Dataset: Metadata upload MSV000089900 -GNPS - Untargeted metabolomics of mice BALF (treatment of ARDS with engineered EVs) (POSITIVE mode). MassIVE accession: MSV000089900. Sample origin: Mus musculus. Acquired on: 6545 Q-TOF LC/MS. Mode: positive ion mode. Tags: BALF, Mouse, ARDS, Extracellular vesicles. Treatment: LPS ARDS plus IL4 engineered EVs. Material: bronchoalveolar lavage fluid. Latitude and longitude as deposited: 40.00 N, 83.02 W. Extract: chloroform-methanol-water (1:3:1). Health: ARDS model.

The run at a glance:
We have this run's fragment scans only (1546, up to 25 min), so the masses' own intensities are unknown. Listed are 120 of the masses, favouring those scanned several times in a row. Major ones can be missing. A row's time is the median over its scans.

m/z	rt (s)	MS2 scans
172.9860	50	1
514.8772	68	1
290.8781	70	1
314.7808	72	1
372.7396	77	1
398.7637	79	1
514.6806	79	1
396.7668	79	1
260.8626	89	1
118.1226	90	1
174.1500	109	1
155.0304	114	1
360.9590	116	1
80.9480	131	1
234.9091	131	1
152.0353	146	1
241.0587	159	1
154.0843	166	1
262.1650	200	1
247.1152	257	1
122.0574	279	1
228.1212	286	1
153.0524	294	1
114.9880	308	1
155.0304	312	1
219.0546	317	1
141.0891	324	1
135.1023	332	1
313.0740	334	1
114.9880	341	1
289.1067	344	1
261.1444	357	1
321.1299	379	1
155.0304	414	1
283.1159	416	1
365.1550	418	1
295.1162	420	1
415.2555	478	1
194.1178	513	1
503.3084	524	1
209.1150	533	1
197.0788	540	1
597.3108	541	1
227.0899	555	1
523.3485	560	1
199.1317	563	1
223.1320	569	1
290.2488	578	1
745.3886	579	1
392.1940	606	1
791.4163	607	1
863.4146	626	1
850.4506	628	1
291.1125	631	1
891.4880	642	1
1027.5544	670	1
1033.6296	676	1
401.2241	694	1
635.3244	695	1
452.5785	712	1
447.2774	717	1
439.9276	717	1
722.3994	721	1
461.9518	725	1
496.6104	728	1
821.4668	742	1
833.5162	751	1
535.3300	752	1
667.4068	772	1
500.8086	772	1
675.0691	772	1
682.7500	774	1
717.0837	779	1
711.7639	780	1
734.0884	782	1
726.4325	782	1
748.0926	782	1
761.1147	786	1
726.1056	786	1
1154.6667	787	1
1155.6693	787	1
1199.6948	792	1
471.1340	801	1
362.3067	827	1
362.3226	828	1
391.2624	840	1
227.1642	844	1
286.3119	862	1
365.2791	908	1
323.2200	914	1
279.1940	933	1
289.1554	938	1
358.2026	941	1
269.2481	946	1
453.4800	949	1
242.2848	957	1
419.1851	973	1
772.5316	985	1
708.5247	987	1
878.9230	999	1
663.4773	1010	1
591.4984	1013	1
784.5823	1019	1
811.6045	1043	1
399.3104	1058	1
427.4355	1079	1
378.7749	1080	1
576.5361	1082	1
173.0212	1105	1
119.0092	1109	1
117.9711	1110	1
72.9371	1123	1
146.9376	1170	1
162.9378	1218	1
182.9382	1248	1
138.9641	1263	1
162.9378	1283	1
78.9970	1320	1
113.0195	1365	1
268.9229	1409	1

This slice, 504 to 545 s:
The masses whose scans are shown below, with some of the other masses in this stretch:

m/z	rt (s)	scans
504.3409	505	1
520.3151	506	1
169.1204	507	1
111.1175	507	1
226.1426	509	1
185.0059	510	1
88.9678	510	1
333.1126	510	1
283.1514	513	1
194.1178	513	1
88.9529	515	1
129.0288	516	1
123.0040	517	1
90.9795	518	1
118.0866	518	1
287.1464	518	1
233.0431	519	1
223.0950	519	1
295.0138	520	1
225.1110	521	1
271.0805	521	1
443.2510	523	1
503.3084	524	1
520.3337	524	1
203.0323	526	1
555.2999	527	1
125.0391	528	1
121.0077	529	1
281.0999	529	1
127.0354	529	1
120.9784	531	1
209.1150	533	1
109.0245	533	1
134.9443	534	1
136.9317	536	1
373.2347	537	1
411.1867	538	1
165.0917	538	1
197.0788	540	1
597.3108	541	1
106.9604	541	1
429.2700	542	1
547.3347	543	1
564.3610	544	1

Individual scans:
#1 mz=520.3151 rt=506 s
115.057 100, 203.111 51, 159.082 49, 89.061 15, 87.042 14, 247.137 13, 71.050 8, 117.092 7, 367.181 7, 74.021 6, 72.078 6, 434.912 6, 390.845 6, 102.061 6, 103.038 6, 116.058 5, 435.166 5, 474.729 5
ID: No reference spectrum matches. No confident formula.

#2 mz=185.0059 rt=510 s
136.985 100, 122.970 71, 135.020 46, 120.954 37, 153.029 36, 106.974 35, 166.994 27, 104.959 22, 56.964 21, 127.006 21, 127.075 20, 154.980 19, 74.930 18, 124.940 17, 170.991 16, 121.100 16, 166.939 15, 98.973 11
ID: Likely inorganic or metal-containing ion. A better scan would help confirm this.

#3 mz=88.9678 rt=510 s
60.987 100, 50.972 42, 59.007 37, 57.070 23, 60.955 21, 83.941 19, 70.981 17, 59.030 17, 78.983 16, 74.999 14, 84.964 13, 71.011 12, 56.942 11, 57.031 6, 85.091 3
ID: Likely inorganic or metal-containing ion. A better scan would help confirm this.

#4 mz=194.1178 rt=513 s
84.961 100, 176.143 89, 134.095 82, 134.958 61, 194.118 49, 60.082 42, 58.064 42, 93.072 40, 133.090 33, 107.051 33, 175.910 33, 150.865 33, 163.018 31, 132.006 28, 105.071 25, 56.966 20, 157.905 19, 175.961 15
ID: C11H16NO2+; most likely C11H15NO2 as [M+H]+. No structure assigned. Some main peaks are unassigned, so the spectrum may be mixed.

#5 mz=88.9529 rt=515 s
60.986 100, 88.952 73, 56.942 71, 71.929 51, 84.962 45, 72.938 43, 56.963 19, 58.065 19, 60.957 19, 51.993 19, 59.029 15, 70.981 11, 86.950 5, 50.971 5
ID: Likely inorganic or metal-containing ion.

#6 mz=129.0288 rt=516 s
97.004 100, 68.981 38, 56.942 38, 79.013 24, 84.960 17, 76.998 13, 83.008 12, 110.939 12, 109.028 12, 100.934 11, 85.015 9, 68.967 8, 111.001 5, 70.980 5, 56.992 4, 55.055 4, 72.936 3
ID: Likely inorganic or metal-containing ion. A better scan would help confirm this.

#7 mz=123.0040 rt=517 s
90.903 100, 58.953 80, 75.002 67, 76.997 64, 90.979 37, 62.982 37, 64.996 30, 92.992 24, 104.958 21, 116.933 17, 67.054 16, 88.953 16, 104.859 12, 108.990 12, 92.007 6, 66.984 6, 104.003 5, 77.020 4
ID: Likely inorganic or metal-containing ion. A better scan would help confirm this.

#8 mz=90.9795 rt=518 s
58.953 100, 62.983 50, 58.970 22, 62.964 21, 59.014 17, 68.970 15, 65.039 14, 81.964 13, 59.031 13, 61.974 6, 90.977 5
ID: Likely inorganic or metal-containing ion.

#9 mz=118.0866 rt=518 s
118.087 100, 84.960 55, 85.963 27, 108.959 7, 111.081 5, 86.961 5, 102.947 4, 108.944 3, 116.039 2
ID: Likely inorganic or metal-containing ion.

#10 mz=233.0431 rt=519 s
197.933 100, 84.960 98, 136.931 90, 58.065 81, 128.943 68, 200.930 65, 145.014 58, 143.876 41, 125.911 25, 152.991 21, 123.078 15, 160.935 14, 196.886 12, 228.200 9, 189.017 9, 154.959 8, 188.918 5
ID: Ion formula probably C10H10NaO5+. Another ion of the same compound would help confirm this. Some main peaks are unassigned, so the spectrum may be mixed.

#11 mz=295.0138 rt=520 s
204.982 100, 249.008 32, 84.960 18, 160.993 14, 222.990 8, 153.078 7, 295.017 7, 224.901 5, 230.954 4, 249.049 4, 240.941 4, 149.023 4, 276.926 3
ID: Likely inorganic or metal-containing ion.

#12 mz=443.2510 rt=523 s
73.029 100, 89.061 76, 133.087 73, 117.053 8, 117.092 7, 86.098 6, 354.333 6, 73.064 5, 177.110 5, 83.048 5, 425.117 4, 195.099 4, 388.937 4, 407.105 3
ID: C19H39O11+; most likely C19H38O11 as [M+H]+. No structure assigned.
Possible structures for C19H38O11 [M+H]+ (probability): O=COCCOCCOCCOCCOCCOCCOCCOCCOCCO (in silico) (17%); O=C(O)CCOCCOCCOCCOCCOCCOCCOCCOCCO (5%); none of these (78%)

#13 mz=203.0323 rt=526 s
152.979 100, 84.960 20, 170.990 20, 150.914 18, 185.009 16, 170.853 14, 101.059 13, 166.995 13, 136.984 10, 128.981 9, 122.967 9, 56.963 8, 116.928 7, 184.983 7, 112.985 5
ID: Likely inorganic or metal-containing ion. A better scan would help confirm this.

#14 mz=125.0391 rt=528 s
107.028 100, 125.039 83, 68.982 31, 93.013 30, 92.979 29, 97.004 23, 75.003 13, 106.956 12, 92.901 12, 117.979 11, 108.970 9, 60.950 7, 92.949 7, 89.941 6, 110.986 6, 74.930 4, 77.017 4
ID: Probably not a sample metabolite as such: aluminium adduct ion, AlC2H10O4+.

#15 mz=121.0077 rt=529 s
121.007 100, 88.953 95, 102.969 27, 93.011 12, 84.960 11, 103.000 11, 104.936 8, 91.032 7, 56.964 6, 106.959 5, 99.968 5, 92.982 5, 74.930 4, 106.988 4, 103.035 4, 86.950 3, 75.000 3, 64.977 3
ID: Likely inorganic or metal-containing ion.

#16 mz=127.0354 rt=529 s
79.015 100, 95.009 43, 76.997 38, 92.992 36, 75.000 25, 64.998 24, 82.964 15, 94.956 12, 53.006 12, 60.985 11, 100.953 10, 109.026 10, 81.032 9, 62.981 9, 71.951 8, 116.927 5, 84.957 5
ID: Probably not a sample metabolite as such: magnesium adduct ion, MgC3H7N2O2+. A better scan would help confirm this.

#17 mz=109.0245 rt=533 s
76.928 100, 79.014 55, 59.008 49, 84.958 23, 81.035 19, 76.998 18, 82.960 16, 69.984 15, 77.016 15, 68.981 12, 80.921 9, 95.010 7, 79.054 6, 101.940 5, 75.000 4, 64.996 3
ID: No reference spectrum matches. No confident formula. Losses from the precursor: CH2O to 79.014, CH4O to 76.998.

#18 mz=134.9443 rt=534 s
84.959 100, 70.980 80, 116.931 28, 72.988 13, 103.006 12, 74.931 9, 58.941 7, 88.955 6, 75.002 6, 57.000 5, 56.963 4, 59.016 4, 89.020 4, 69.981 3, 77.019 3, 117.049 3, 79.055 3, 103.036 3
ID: Likely inorganic or metal-containing ion.

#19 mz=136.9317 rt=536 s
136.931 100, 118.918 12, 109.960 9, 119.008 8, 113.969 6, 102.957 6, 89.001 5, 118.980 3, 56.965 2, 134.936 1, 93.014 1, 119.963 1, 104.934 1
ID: Likely inorganic or metal-containing ion. A better scan would help confirm this.

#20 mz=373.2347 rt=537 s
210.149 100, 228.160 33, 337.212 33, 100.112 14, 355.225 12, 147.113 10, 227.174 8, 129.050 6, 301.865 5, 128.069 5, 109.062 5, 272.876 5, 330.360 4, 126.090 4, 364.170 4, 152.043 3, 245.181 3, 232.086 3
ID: [M+H]+ of C18H32N2O6; best candidate, uncertain: O=C(O)CCCCC(=O)NCCCCCCNC(=O)CCCCC(=O)O.
Possible structures for C18H32N2O6 [M+H]+ (probability): O=C(O)CCCCC(=O)NCCCCCCNC(=O)CCCCC(=O)O (65%); CC1(C)OC(=O)N(CCCCCCN2C(=O)OC(C)(C)C2(C)O)C1(C)O (4%); none of these (31%)

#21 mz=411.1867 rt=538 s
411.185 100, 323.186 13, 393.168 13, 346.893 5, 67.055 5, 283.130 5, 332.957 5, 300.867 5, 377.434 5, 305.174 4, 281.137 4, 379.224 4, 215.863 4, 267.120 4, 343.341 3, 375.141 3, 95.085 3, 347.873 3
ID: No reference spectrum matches. No confident formula.

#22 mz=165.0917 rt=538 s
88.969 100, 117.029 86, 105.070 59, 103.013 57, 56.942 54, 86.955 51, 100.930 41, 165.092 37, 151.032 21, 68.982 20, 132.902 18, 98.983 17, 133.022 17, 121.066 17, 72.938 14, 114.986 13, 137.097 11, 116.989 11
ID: Ion formula probably C10H13O2+. A better scan would help confirm this. Some main peaks are unassigned, so the spectrum may be mixed.

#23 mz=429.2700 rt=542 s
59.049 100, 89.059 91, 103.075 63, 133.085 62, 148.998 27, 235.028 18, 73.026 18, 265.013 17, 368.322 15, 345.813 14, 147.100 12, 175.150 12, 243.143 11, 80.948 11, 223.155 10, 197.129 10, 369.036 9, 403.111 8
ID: Ion formula probably C19H41O10+.

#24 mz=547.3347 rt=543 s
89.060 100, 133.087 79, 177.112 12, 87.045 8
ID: [M+H]+ of C24H50O13; probably dodecaethylene glycol, OCCOCCOCCOCCOCCOCCOCCOCCOCCOCCOCCOCCO or a near isomer.
Possible structures for C24H50O13 [M+H]+ (probability): dodecaethylene glycol, OCCOCCOCCOCCOCCOCCOCCOCCOCCOCCOCCOCCO (42%); none of these (58%)

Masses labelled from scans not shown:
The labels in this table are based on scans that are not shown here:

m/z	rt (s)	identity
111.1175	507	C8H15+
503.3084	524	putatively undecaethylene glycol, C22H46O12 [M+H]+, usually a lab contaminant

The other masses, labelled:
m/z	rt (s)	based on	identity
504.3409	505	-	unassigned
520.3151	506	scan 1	unassigned
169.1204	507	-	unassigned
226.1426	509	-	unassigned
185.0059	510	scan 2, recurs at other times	probably an inorganic or metal-containing ion (perhaps background, or a peak's tail)
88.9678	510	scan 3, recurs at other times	probably an inorganic or metal-containing ion (perhaps background, or a peak's tail)
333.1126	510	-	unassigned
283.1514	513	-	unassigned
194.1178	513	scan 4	probably C11H15NO2 [M+H]+ (the spectrum may be mixed)
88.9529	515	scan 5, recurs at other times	probably an inorganic or metal-containing ion (perhaps background, or a peak's tail)
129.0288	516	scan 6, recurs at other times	probably an inorganic or metal-containing ion (perhaps background, or a peak's tail)
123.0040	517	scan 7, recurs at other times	probably an inorganic or metal-containing ion (perhaps background, or a peak's tail)
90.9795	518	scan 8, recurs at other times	probably an inorganic or metal-containing ion (perhaps background, or a peak's tail)
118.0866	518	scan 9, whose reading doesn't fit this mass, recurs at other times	unassigned (perhaps background, or a peak's tail)
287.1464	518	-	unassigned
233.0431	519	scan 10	tentatively C10H10NaO5+ (the spectrum may be mixed)
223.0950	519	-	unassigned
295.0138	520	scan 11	probably an inorganic or metal-containing ion
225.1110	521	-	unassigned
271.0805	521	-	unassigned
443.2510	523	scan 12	probably C19H38O11 [M+H]+
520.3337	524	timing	probably [M+NH4]+ of the molecule that gives 503.3084 (putatively undecaethylene glycol), usually a lab contaminant
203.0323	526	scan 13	probably an inorganic or metal-containing ion
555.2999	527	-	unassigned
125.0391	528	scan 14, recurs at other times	probably an aluminium adduct ion (perhaps background, or a peak's tail)
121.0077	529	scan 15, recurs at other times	probably an inorganic or metal-containing ion (perhaps background, or a peak's tail)
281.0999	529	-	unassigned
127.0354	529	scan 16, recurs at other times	probably a magnesium adduct ion (perhaps background, or a peak's tail)
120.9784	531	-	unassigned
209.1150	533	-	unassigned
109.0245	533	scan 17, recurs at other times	unassigned (perhaps background, or a peak's tail)
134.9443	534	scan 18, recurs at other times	probably an inorganic or metal-containing ion (perhaps background, or a peak's tail)
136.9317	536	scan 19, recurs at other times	probably an inorganic or metal-containing ion (perhaps background, or a peak's tail)
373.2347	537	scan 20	tentatively O=C(O)CCCCC(=O)NCCCCCCNC(=O)CCCCC(=O)O, C18H32N2O6 [M+H]+, usually a lab contaminant
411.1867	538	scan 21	unassigned
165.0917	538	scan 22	tentatively C10H13O2+ (the spectrum may be mixed)
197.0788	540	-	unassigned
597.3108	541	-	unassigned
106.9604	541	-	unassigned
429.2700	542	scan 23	tentatively C19H41O10+
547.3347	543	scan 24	likely dodecaethylene glycol or an isomer, C24H50O13 [M+H]+, usually a lab contaminant
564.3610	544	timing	probably [M+NH4]+ of the molecule that gives 547.3347 (likely dodecaethylene glycol or an isomer), usually a lab contaminant

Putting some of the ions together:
- At 524 s, 2 masses probably come from one molecule, putatively undecaethylene glycol (C22H46O12), usually a lab contaminant: 503.3084 [M+H]+ and 520.3337 [M+NH4]+.
- At 543 s, 2 masses probably come from one molecule, likely dodecaethylene glycol or an isomer (C24H50O13), usually a lab contaminant: 547.3347 [M+H]+ and 564.3610 [M+NH4]+.